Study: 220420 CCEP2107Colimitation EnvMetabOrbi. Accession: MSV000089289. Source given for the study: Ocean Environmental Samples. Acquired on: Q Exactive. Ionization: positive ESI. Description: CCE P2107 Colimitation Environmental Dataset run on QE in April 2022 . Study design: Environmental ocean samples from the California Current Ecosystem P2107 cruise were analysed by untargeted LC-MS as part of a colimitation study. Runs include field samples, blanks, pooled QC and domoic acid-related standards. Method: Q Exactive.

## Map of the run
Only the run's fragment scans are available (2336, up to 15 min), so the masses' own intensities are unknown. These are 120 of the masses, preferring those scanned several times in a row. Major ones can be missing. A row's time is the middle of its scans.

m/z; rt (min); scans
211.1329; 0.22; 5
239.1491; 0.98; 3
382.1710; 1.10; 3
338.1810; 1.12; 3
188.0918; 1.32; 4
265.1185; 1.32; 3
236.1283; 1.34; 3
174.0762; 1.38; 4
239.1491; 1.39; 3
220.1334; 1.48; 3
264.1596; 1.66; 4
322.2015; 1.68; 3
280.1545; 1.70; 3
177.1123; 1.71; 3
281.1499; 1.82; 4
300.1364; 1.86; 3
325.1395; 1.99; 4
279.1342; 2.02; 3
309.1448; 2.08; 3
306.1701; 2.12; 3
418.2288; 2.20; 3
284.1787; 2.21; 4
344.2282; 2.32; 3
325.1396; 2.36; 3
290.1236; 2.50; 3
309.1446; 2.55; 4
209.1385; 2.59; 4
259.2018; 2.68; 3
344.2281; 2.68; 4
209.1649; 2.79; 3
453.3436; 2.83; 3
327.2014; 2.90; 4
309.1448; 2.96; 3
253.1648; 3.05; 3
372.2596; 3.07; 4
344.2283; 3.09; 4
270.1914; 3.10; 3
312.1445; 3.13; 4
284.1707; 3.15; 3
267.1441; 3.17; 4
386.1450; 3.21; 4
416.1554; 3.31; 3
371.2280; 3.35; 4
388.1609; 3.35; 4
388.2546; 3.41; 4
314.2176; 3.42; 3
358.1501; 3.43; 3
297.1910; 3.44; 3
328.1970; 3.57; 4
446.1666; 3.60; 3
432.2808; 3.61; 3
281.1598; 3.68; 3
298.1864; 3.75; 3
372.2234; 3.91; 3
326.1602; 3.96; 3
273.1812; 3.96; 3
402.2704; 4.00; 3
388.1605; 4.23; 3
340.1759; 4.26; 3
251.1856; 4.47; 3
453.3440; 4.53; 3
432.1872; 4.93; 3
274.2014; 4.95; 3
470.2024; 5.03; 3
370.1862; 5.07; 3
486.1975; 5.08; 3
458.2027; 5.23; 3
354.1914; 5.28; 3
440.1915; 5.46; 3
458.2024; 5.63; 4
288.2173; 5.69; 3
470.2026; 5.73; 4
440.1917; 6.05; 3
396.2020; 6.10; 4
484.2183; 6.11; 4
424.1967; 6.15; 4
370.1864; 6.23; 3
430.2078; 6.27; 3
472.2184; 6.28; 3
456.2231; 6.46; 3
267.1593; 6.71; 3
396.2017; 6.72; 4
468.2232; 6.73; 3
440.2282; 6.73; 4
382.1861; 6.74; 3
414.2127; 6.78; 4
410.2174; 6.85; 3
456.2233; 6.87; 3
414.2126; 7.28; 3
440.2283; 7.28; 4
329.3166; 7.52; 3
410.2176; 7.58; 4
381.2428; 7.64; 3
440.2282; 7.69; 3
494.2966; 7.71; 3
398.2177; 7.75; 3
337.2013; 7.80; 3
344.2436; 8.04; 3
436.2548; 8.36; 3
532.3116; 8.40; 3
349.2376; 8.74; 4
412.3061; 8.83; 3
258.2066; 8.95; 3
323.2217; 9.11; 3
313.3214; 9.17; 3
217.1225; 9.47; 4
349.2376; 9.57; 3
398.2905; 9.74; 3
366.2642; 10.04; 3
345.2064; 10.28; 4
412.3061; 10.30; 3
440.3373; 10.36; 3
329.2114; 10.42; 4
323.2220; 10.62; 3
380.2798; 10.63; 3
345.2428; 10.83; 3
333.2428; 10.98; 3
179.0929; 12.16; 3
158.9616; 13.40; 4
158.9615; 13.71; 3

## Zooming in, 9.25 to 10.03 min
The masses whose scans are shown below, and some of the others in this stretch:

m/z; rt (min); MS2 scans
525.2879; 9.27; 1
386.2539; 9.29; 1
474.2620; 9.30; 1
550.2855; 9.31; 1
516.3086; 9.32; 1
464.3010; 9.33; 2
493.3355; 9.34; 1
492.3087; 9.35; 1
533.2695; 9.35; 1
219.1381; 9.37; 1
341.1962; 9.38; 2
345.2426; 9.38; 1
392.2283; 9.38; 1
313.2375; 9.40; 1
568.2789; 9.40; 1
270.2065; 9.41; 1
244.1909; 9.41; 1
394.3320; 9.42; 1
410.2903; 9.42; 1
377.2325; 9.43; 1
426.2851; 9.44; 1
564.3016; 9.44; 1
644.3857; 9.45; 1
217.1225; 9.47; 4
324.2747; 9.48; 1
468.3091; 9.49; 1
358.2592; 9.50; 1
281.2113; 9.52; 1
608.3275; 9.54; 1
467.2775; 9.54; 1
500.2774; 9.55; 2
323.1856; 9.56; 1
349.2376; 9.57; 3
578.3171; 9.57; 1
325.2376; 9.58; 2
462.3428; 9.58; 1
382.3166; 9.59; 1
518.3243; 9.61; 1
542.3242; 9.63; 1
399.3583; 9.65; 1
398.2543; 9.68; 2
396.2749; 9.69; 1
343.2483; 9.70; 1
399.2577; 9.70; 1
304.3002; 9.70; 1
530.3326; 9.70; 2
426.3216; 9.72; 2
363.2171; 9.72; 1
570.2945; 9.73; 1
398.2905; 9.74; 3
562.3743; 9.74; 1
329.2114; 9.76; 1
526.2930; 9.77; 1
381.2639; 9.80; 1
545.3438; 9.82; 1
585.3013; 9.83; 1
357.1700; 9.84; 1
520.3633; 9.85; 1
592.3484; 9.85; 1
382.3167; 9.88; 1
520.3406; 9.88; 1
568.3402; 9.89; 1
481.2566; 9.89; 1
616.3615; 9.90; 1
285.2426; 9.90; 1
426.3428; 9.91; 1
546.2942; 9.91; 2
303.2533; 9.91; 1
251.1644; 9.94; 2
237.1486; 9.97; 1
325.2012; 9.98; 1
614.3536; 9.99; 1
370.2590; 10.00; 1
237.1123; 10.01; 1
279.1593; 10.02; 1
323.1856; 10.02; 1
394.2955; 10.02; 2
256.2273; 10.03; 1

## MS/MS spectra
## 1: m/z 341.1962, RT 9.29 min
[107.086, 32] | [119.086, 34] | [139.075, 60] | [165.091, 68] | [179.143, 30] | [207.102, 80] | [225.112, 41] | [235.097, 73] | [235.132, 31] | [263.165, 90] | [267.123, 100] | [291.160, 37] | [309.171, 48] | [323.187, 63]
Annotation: The ion is C18H29O6+.
Annotated peaks: 107.086: C8H11+; 119.086: C9H11+; 139.075: C8H11O2+; 165.091: C10H13O2+; 179.143: C12H19O+; 207.102: C12H15O3+; 225.112: C12H17O4+; 263.165: C16H23O3+ loss of C2H6O3; 267.123: C14H19O5+ loss of C4H10O; 291.160: C17H23O4+

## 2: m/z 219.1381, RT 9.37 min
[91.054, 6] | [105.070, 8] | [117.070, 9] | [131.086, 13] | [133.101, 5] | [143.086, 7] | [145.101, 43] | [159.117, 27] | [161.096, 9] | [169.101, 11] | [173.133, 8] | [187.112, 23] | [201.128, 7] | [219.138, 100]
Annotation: The ion is C14H19O2+.
Annotated peaks: 91.054: C7H7+; 105.070: C8H9+; 117.070: C9H9+; 131.086: C10H11+ loss of C4H8O2; 133.101: C10H13+ loss of C4H6O2; 143.086: C11H11+ loss of C3H8O2; 145.101: C11H13+ loss of C3H6O2; 159.117: C12H15+ loss of C2H4O2; 161.096: C11H13O+ loss of C3H6O; 169.101: C13H13+; 173.133: C13H17+ loss of CH2O2; 187.112: C13H15O+ loss of CH4O; 201.128: C14H17O+ loss of H2O; 219.138: precursor

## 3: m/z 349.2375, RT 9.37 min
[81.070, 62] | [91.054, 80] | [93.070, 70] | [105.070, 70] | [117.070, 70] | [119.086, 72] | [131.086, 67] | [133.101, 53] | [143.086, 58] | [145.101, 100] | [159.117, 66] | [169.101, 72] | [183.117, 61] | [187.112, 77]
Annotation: The ion is C21H33O4+.
Annotated peaks: 81.070: C6H9+; 91.054: C7H7+; 93.070: C7H9+; 105.070: C8H9+; 117.070: C9H9+; 119.086: C9H11+; 131.086: C10H11+; 133.101: C10H13+; 143.086: C11H11+; 145.101: C11H13+; 159.117: C12H15+; 169.101: C13H13+; 183.117: C14H15+; 187.112: C13H15O+

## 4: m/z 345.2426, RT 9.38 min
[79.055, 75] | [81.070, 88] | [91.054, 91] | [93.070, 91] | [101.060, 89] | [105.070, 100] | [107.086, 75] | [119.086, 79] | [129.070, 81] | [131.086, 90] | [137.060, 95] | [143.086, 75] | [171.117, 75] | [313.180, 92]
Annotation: The ion is C22H33O3+.
Annotated peaks: 79.055: C6H7+; 81.070: C6H9+; 91.054: C7H7+; 93.070: C7H9+; 101.060: C5H9O2+; 105.070: C8H9+; 107.086: C8H11+; 119.086: C9H11+; 129.070: C10H9+; 131.086: C10H11+; 137.060: C8H9O2+; 143.086: C11H11+; 171.117: C13H15+

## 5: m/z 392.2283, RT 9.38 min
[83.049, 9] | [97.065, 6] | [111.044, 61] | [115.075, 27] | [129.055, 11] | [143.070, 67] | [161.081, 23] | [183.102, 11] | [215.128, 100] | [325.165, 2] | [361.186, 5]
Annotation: C18H34NO8+; most likely C18H30O8 as [M+NH4]+. No structure assigned.
Annotated peaks: 83.049: C5H7O+; 97.065: C6H9O+; 111.044: C6H7O2+; 115.075: C6H11O2+; 129.055: C6H9O3+; 143.070: C7H11O3+; 161.081: C7H13O4+; 183.102: C10H15O3+; 215.128: C11H19O4+; 361.186: C17H29O8+ loss of CH5N
Possible structures for C18H30O8 [M+NH4]+ (probability): COC(=O)CCCCC(=O)OCCCCOC(=O)CCCCC(=O)OC 0.31; not listed 0.69

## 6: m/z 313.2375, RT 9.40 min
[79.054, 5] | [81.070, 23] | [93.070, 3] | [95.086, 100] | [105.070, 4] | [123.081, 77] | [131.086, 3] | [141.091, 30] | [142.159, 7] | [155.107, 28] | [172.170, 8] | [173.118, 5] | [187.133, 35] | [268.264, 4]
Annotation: The ion is C18H33O4+.
Annotated peaks: 79.054: C6H7+; 81.070: C6H9+; 95.086: C7H11+; 123.081: C8H11O+; 141.091: C8H13O2+; 155.107: C9H15O2+; 173.118: C9H17O3+; 187.133: C10H19O3+

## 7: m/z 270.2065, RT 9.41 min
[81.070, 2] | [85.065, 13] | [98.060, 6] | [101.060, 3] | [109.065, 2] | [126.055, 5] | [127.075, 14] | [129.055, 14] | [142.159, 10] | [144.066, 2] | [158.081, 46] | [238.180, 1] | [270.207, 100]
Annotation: Ion formula probably C15H28NO3+.
Annotated peaks: 85.065: C5H9O+; 98.060: C5H8NO+; 101.060: C5H9O2+; 126.055: C6H8NO2+; 127.075: C7H11O2+; 129.055: C6H9O3+; 142.159: C9H20N+; 158.081: C7H12NO3+; 270.207: precursor

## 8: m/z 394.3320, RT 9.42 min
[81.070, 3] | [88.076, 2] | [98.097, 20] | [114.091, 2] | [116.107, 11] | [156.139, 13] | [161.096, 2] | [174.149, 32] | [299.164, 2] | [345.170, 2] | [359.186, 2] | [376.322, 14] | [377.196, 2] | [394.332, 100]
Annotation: C24H44NO3+; most likely C24H43NO3 as [M+H]+. No structure assigned.
Annotated peaks: 81.070: C6H9+; 88.076: C4H10NO+; 98.097: C6H12N+; 114.091: C6H12NO+; 116.107: C6H14NO+; 156.139: C9H18NO+; 161.096: C11H13O+; 174.149: C9H20NO2+; 376.322: C24H42NO2+ loss of H2O; 394.332: precursor

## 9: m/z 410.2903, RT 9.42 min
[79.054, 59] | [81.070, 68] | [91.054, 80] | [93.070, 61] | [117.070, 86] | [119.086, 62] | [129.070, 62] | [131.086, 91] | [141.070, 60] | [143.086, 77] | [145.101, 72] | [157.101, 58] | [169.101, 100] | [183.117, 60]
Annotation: The ion is C23H40NO5+.
Annotated peaks: 79.054: C6H7+; 81.070: C6H9+; 91.054: C7H7+; 93.070: C7H9+; 117.070: C9H9+; 119.086: C9H11+; 129.070: C10H9+; 131.086: C10H11+; 141.070: C11H9+; 143.086: C11H11+; 145.101: C11H13+; 157.101: C12H13+; 169.101: C13H13+; 183.117: C14H15+

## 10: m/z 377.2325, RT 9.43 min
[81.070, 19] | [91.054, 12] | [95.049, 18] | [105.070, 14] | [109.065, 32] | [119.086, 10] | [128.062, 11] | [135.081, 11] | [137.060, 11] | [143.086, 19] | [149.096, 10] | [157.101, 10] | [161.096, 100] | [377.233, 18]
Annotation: The ion is C22H33O5+.
Annotated peaks: 81.070: C6H9+; 91.054: C7H7+; 95.049: C6H7O+; 105.070: C8H9+; 109.065: C7H9O+; 119.086: C9H11+; 128.062: C10H8+•; 135.081: C9H11O+; 137.060: C8H9O2+; 143.086: C11H11+; 149.096: C10H13O+; 157.101: C12H13+; 161.096: C11H13O+; 377.233: precursor

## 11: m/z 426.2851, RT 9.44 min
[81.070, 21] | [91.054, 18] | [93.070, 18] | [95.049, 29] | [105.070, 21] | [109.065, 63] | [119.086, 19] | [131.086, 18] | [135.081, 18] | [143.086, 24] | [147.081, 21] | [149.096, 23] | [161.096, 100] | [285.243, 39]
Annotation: C23H40NO6+; most likely C23H36O6 as [M+NH4]+. No structure assigned.
Annotated peaks: 81.070: C6H9+; 91.054: C7H7+; 93.070: C7H9+; 95.049: C6H7O+; 105.070: C8H9+; 109.065: C7H9O+; 119.086: C9H11+; 131.086: C10H11+; 135.081: C9H11O+; 143.086: C11H11+; 147.081: C10H11O+; 149.096: C10H13O+; 161.096: C11H13O+; 285.243: C17H33O3+
Possible structures for C23H36O6 [M+NH4]+ (probability): CCC=CCC=CCC(O)C1CC(O)C(C=CC(O)CC=CCCC(=O)OC)O1 0.10; not listed 0.90

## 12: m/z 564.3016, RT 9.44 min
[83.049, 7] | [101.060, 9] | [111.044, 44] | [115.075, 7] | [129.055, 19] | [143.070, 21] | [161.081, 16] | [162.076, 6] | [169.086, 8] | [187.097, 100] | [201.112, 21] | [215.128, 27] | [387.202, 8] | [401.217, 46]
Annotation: C26H46NO12+; most likely C26H42O12 as [M+NH4]+. No structure assigned. Likely class: Carboxylic acids and derivatives.
Annotated peaks: 83.049: C5H7O+; 101.060: C5H9O2+; 111.044: C6H7O2+; 115.075: C6H11O2+; 129.055: C6H9O3+; 143.070: C7H11O3+; 161.081: C7H13O4+; 162.076: C6H12NO4+; 169.086: C9H13O3+; 187.097: C9H15O4+; 201.112: C10H17O4+; 215.128: C11H19O4+; 387.202: C19H31O8+; 401.217: C20H33O8+

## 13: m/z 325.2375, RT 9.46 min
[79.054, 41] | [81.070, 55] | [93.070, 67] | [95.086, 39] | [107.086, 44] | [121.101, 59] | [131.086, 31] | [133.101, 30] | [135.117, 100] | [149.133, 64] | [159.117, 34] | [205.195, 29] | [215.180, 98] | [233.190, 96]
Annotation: The ion is C19H33O4+.
Annotated peaks: 79.054: C6H7+; 81.070: C6H9+; 93.070: C7H9+; 95.086: C7H11+; 107.086: C8H11+; 121.101: C9H13+; 131.086: C10H11+; 133.101: C10H13+; 135.117: C10H15+; 149.133: C11H17+; 159.117: C12H15+; 205.195: C15H25+; 215.180: C16H23+; 233.190: C16H25O+ loss of C3H8O3

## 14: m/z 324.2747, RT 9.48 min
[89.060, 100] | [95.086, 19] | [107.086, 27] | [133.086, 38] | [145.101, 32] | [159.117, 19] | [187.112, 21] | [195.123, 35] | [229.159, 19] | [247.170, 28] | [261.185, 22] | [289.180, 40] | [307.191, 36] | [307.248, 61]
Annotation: C16H38NO5+; most likely C16H34O5 as [M+NH4]+. No structure assigned.
Annotated peaks: 89.060: C4H9O2+; 95.086: C7H11+; 107.086: C8H11+; 133.086: C6H13O3+; 145.101: C11H13+; 159.117: C12H15+; 195.123: C8H19O5+; 307.248: C16H35O5+ loss of NH3
Possible structures for C16H34O5 [M+NH4]+ (probability): CCCCCCCCOCCOCCOCCOCCO 0.12; not listed 0.88

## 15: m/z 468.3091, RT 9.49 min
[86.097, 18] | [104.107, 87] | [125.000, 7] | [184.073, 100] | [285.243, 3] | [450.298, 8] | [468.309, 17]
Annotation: lysophosphatidylcholine; LPC 14:0; C22H46NO7P; [M+H]+.
Annotated peaks: 86.097: C5H12N+; 104.107: C5H14NO+; 125.000: C2H6O4P+; 184.073: C5H15NO4P+; 450.298: C22H45NO6P+ loss of H2O; 468.309: precursor

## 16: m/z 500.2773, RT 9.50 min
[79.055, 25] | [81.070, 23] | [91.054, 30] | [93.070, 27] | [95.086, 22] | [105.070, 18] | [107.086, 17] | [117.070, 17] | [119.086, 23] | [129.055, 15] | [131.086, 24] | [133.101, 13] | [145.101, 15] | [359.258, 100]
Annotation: Fragments are those of a lysophosphatidylethanolamine. Mass fits LPE 20:5, C25H42NO7P, as [M+H]+.
Annotated peaks: 79.055: C6H7+; 81.070: C6H9+; 91.054: C7H7+; 93.070: C7H9+; 95.086: C7H11+; 105.070: C8H9+; 107.086: C8H11+; 117.070: C9H9+; 119.086: C9H11+; 129.055: C6H9O3+; 131.086: C10H11+; 133.101: C10H13+; 145.101: C11H13+; 359.258: C23H35O3+

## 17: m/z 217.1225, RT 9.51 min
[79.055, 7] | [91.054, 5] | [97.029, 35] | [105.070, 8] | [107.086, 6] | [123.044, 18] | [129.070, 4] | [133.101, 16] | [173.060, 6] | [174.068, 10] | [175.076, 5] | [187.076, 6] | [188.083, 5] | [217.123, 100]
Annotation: The ion is C14H17O2+.
Annotated peaks: 79.055: C6H7+; 91.054: C7H7+; 97.029: C5H5O2+; 105.070: C8H9+; 107.086: C8H11+; 123.044: C7H7O2+ loss of C7H10; 129.070: C10H9+ loss of C4H8O2; 133.101: C10H13+ loss of C4H4O2; 173.060: C11H9O2+ loss of C3H8; 174.068: C11H10O2+•; 175.076: C11H11O2+ loss of C3H6; 187.076: C12H11O2+ loss of C2H6; 188.083: C12H12O2+•; 217.123: precursor

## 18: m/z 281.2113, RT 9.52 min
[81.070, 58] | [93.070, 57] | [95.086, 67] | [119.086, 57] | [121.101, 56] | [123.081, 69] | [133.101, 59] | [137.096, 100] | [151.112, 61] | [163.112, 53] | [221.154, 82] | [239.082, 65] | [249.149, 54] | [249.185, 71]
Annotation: The ion is C17H29O3+.
Annotated peaks: 81.070: C6H9+; 93.070: C7H9+; 95.086: C7H11+; 119.086: C9H11+; 121.101: C9H13+; 123.081: C8H11O+; 133.101: C10H13+; 137.096: C9H13O+; 151.112: C10H15O+; 163.112: C11H15O+; 221.154: C14H21O2+ loss of C3H8O; 249.185: C16H25O2+ loss of CH4O

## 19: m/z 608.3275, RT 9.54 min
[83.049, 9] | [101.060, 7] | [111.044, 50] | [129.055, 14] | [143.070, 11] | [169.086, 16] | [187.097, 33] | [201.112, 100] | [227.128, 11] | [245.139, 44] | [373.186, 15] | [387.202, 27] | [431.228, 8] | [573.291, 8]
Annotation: C28H50NO13+; most likely C28H46O13 as [M+NH4]+. No structure assigned.
Annotated peaks: 83.049: C5H7O+; 101.060: C5H9O2+; 111.044: C6H7O2+; 129.055: C6H9O3+; 143.070: C7H11O3+; 169.086: C9H13O3+; 187.097: C9H15O4+; 201.112: C10H17O4+; 227.128: C12H19O4+; 245.139: C12H21O5+; 373.186: C18H29O8+; 387.202: C19H31O8+; 431.228: C21H35O9+; 573.291: C28H45O12+ loss of H2O + NH3

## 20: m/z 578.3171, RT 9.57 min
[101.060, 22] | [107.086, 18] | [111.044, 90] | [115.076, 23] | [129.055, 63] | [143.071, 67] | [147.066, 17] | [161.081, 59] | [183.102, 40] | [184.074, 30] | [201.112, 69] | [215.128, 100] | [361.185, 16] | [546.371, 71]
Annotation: C27H48NO12+; most likely C27H44O12 as [M+NH4]+. No structure assigned. Likely class: Carboxylic acids and derivatives.
Annotated peaks: 101.060: C5H9O2+; 107.086: C8H11+; 111.044: C6H7O2+; 115.076: C6H11O2+; 129.055: C6H9O3+; 143.071: C7H11O3+; 147.066: C6H11O4+; 161.081: C7H13O4+; 183.102: C10H15O3+; 201.112: C10H17O4+; 215.128: C11H19O4+; 361.185: C17H29O8+
Possible structures for C27H44O12 [M+NH4]+ (probability): COC(=O)CCCCC(=O)OCCCCOC(=O)CCCCC(=O)OCCCCOC(=O)CCCCC(=O)O (in silico) 0.15; not listed 0.85

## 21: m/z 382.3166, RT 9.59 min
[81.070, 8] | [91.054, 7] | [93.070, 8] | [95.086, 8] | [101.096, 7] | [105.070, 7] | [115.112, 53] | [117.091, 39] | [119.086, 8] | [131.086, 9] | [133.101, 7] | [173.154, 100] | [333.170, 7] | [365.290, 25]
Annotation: C19H44NO6+; most likely C19H40O6 as [M+NH4]+. No structure assigned.
Annotated peaks: 81.070: C6H9+; 91.054: C7H7+; 93.070: C7H9+; 95.086: C7H11+; 101.096: C6H13O+; 105.070: C8H9+; 115.112: C7H15O+; 117.091: C6H13O2+; 119.086: C9H11+; 131.086: C10H11+; 133.101: C10H13+; 173.154: C10H21O2+; 365.290: C19H41O6+ loss of NH3
Possible structures for C19H40O6 [M+NH4]+ (probability): 5,8,11,14-tetramethyl-4,7,10,13,16-pentaoxaicosan-2-ol, CCCCOCC(C)OCC(C)OCC(C)OCC(C)OCC(C)O 0.07; CCCCOC(C)COC(C)COC(C)COC(C)COC(C)CO 0.04; not listed 0.89

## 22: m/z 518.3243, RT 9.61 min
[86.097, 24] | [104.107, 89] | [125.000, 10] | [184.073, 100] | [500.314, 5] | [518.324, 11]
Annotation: Level 3: LPC 18:3 | C26H48NO7P | [M+H]+.
Annotated peaks: 86.097: C5H12N+; 104.107: C5H14NO+; 125.000: C2H6O4P+; 184.073: C5H15NO4P+; 500.314: C26H47NO6P+ loss of H2O; 518.324: precursor

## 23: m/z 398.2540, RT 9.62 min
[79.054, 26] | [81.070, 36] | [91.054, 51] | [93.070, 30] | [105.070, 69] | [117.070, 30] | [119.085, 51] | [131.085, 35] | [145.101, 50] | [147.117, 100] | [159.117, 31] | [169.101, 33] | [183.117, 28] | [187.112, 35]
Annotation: C21H36NO6+; most likely C21H32O6 as [M+NH4]+. No structure assigned.
Annotated peaks: 79.054: C6H7+; 81.070: C6H9+; 91.054: C7H7+; 93.070: C7H9+; 105.070: C8H9+; 117.070: C9H9+; 119.085: C9H11+; 131.085: C10H11+; 145.101: C11H13+; 147.117: C11H15+; 159.117: C12H15+; 169.101: C13H13+; 183.117: C14H15+; 187.112: C13H15O+

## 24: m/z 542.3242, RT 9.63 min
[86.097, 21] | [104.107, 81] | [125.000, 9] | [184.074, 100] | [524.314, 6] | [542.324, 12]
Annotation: LPC 20:5, C28H48NO7P, [M+H]+; lysophosphatidylcholine by its class-specific fragments.
Annotated peaks: 86.097: C5H12N+; 104.107: C5H14NO+; 125.000: C2H6O4P+; 184.074: C5H15NO4P+; 524.314: C28H47NO6P+ loss of H2O; 542.324: precursor

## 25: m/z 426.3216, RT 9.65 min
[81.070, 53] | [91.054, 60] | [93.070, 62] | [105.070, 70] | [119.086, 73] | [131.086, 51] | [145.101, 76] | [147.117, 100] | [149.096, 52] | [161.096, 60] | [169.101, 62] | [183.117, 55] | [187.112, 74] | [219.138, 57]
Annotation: C24H44NO5+; most likely C24H40O5 as [M+NH4]+. No structure assigned.
Annotated peaks: 81.070: C6H9+; 91.054: C7H7+; 93.070: C7H9+; 105.070: C8H9+; 119.086: C9H11+; 131.086: C10H11+; 145.101: C11H13+; 147.117: C11H15+; 149.096: C10H13O+; 161.096: C11H13O+; 169.101: C13H13+; 183.117: C14H15+; 187.112: C13H15O+; 219.138: C14H19O2+

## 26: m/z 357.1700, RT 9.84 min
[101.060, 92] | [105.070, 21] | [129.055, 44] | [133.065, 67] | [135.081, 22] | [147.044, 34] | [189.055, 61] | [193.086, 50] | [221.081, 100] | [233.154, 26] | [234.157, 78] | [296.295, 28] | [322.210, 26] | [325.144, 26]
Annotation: Ion formula probably C21H25O5+.
Annotated peaks: 101.060: C5H9O2+; 105.070: C8H9+; 129.055: C6H9O3+; 133.065: C9H9O+; 135.081: C9H11O+; 147.044: C9H7O2+; 189.055: C11H9O3+; 193.086: C11H13O3+; 221.081: C12H13O4+; 233.154: C15H21O2+; 325.144: C20H21O4+ loss of CH4O

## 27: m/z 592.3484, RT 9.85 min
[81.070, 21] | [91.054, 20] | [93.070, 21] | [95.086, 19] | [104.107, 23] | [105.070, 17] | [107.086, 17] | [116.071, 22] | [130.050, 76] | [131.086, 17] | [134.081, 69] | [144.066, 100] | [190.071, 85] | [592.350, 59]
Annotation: Ion formula probably C32H50NO9+. This scan alone may not settle the call.
Annotated peaks: 81.070: C6H9+; 91.054: C7H7+; 93.070: C7H9+; 95.086: C7H11+; 104.107: C5H14NO+; 105.070: C8H9+; 107.086: C8H11+; 116.071: C5H10NO2+; 130.050: C5H8NO3+; 131.086: C10H11+; 134.081: C5H12NO3+; 144.066: C6H10NO3+; 190.071: C7H12NO5+; 592.350: precursor

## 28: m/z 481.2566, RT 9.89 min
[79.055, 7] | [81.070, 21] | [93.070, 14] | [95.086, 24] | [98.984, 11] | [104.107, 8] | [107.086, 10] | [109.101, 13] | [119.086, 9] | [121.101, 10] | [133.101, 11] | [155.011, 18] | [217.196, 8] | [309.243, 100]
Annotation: Likely the lipid LPG 16:2 (C22H41O9P, [M+H]+).
Annotated peaks: 79.055: C6H7+; 81.070: C6H9+; 93.070: C7H9+; 95.086: C7H11+; 98.984: H4O4P+; 107.086: C8H11+; 109.101: C8H13+; 119.086: C9H11+; 121.101: C9H13+; 133.101: C10H13+; 155.011: C3H8O5P+; 217.196: C16H25+; 309.243: C19H33O3+

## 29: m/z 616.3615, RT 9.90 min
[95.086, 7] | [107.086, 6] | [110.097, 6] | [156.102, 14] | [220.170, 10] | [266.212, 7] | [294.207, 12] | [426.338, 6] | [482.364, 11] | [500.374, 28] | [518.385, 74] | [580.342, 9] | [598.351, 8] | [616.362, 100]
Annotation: Losses from the precursor: H2O to 598.351, H3PO4 to 518.385. By mass alone: 156.102 C8H14NO2+, 110.097 C7H12N+, 107.086 C8H11+, 95.086 C7H11+. Ranked ion formulas (unconfirmed): C33H55KNO7+ 0.27. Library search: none.

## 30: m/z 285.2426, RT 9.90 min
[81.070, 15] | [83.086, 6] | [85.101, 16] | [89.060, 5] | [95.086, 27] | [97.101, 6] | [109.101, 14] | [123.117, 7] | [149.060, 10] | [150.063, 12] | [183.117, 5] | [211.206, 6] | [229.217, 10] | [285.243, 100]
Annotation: Tentatively the lipid MG 14:0 (C17H34O4, [M+H-H2O]+).
Annotated peaks: 81.070: C6H9+; 83.086: C6H11+; 85.101: C6H13+; 95.086: C7H11+; 97.101: C7H13+; 109.101: C8H13+; 123.117: C9H15+; 211.206: C14H27O+ loss of C3H6O2; 229.217: C14H29O2+ loss of C3H4O; 285.243: precursor

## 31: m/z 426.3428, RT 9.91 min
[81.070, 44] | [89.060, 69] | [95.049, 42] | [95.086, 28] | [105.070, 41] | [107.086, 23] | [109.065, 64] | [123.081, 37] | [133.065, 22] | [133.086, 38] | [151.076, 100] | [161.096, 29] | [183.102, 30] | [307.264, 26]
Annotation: C21H48NO7+; most likely C21H44O7 as [M+NH4]+. No structure assigned. This scan alone may not settle the call.
Annotated peaks: 81.070: C6H9+; 89.060: C4H9O2+; 95.049: C6H7O+; 95.086: C7H11+; 105.070: C8H9+; 107.086: C8H11+; 109.065: C7H9O+; 123.081: C8H11O+; 133.065: C9H9O+; 133.086: C6H13O3+; 151.076: C9H11O2+; 161.096: C11H13O+; 183.102: C10H15O3+; 307.264: C20H35O2+
Possible structures for C21H44O7 [M+NH4]+ (probability): CCCCCCCCCOCCOCCOCCOCCOCCOCCO 0.18; not listed 0.82

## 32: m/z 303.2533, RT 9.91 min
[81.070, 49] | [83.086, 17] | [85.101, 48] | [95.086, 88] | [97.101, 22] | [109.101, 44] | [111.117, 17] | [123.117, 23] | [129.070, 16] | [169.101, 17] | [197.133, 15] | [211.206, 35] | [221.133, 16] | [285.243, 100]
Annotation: Appears at about the same time as scan 30, and together they fit one molecule, C17H34O4, as [M+H-H2O]+ there and [M+H]+ here. Tentatively the lipid MG 14:0 (C17H34O4, [M+H]+).
Annotated peaks: 81.070: C6H9+; 83.086: C6H11+; 85.101: C6H13+; 95.086: C7H11+; 97.101: C7H13+; 109.101: C8H13+; 111.117: C8H15+; 123.117: C9H15+; 211.206: C14H27O+ loss of C3H8O3; 285.243: C17H33O3+ loss of H2O

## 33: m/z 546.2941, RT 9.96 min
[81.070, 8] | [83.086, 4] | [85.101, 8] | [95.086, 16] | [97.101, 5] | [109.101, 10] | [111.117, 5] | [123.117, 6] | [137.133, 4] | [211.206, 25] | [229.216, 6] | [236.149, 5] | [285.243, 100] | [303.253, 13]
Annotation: Tentatively the lipid SQMG 14:0 (C23H44O11S, [M+NH4]+).
Annotated peaks: 81.070: C6H9+; 85.101: C6H13+; 95.086: C7H11+; 97.101: C7H13+; 109.101: C8H13+; 111.117: C8H15+; 123.117: C9H15+; 211.206: C14H27O+; 229.216: C14H29O2+; 236.149: C10H22NO5+; 285.243: C17H33O3+; 303.253: C17H35O4+

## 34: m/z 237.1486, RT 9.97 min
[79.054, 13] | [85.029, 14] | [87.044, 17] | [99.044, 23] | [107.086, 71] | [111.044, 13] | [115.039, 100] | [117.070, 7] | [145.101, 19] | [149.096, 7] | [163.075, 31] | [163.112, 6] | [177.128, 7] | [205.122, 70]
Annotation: Tentatively the lipid FA 13:4;O methyl ester (C14H20O3, [M+H]+).
Annotated peaks: 79.054: C6H7+; 85.029: C4H5O2+; 87.044: C4H7O2+; 99.044: C5H7O2+; 107.086: C8H11+; 111.044: C6H7O2+; 115.039: C5H7O3+; 117.070: C9H9+; 145.101: C11H13+ loss of C3H8O3; 149.096: C10H13O+ loss of C4H8O2; 163.075: C10H11O2+ loss of C4H10O; 163.112: C11H15O+ loss of C3H6O2; 177.128: C12H17O+ loss of C2H4O2; 205.122: C13H17O2+ loss of CH4O

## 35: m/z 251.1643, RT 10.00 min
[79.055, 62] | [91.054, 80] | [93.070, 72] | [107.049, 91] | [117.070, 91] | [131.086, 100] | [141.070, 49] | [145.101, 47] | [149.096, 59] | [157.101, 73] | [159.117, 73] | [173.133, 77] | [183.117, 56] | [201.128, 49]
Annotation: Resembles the [M+H]+ spectrum of 8-[3-oxo-2-[(E)-pent-2-enyl]cyclopenten-1-yl]octanoic acid (CCC=CCC1=C(CCCCCCCC(=O)O)CCC1=O, m/z 293.2111); the precursor differs by -C3H6. (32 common, 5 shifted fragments) So [M+H]+ of C15H22O3. The formula is firmer than the structure.
Annotated peaks: 79.055: C6H7+; 91.054: C7H7+; 93.070: C7H9+; 107.049: C7H7O+; 117.070: C9H9+; 131.086: C10H11+; 145.101: C11H13+; 149.096: C10H13O+; 157.101: C12H13+; 159.117: C12H15+ loss of C3H8O3; 173.133: C13H17+ loss of C2H6O3; 183.117: C14H15+; 201.128: C14H17O+

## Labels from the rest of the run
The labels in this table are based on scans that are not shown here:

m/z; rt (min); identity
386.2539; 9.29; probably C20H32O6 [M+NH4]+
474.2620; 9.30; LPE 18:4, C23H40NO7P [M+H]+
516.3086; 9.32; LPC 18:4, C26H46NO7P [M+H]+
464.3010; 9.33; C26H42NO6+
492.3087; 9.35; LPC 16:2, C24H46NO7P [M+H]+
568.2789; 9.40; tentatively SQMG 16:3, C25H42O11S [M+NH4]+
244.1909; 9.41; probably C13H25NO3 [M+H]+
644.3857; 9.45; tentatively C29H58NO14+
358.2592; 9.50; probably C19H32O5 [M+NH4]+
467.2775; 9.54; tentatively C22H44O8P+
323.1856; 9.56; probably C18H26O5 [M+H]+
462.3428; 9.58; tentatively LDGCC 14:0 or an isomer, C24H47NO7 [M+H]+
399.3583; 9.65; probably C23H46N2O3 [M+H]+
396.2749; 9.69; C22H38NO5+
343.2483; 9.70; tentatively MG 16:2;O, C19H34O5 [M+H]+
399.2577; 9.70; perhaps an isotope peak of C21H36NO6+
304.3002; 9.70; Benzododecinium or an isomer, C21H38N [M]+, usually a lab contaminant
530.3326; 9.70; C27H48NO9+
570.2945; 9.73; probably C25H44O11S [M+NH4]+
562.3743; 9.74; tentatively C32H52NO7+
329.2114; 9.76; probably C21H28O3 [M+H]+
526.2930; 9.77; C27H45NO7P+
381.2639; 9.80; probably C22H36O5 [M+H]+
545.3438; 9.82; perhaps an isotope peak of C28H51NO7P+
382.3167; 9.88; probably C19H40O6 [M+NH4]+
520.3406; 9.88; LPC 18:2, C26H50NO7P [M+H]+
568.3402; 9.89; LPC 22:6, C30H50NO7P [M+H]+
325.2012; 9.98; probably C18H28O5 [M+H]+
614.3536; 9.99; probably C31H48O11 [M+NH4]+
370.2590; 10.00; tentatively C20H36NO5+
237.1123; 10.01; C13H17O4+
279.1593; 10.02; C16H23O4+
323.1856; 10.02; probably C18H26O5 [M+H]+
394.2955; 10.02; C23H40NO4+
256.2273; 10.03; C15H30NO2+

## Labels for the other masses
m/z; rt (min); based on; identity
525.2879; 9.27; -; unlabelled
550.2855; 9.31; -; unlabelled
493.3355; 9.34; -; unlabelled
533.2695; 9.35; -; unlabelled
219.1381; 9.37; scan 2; C14H19O2+
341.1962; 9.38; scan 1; C18H29O6+
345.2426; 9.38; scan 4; C22H33O3+
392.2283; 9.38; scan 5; probably C18H30O8 [M+NH4]+
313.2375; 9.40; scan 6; C18H33O4+
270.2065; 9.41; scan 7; tentatively C15H28NO3+
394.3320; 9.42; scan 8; probably C24H43NO3 [M+H]+
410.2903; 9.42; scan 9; C23H40NO5+
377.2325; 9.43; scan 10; C22H33O5+
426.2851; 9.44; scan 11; probably C23H36O6 [M+NH4]+
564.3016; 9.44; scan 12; probably C26H42O12 [M+NH4]+
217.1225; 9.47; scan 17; C14H17O2+
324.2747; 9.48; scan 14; probably C16H34O5 [M+NH4]+
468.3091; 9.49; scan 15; LPC 14:0, C22H46NO7P [M+H]+
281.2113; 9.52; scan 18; C17H29O3+
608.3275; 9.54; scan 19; probably C28H46O13 [M+NH4]+
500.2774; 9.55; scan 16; LPE 20:5, C25H42NO7P [M+H]+
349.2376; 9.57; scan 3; C21H33O4+
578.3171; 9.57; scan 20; probably C27H44O12 [M+NH4]+
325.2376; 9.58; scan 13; C19H33O4+
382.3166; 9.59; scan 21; probably C19H40O6 [M+NH4]+
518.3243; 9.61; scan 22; LPC 18:3, C26H48NO7P [M+H]+
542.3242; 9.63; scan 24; LPC 20:5, C28H48NO7P [M+H]+
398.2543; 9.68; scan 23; probably C21H32O6 [M+NH4]+
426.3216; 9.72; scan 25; probably C24H40O5 [M+NH4]+
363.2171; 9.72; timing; probably [M+H-H2O]+ of the molecule that gives 398.2543 (C21H32O6)
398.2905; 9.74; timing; probably [M+NH4]+ of the molecule that gives 381.2639 (C22H36O5)
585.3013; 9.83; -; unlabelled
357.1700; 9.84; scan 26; tentatively C21H25O5+
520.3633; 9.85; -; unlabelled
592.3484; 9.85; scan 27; tentatively C32H50NO9+
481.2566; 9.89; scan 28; likely LPG 16:2, C22H41O9P [M+H]+
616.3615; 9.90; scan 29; unlabelled
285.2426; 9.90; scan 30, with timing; probably [M+H-H2O]+ of the molecule that gives 303.2533 (tentatively MG 14:0)
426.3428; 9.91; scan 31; probably C21H44O7 [M+NH4]+
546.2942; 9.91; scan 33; tentatively SQMG 14:0, C23H44O11S [M+NH4]+
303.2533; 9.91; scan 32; tentatively MG 14:0, C17H34O4 [M+H]+
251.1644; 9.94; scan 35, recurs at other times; probably C15H22O3 [M+H]+ (perhaps background, or a peak's tail)
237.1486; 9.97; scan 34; tentatively FA 13:4;O methyl ester, C14H20O3 [M+H]+

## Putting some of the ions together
- At 9.68 min, 2 masses probably come from one molecule, C21H32O6: 398.2543 [M+NH4]+ and 363.2171 [M+H-H2O]+.
- At 9.80 min, 2 masses probably come from one molecule, C22H36O5: 381.2639 [M+H]+ and 398.2905 [M+NH4]+.
- At 9.91 min, 2 masses probably come from one molecule, tentatively MG 14:0 (C17H34O4): 303.2533 [M+H]+ and 285.2426 [M+H-H2O]+.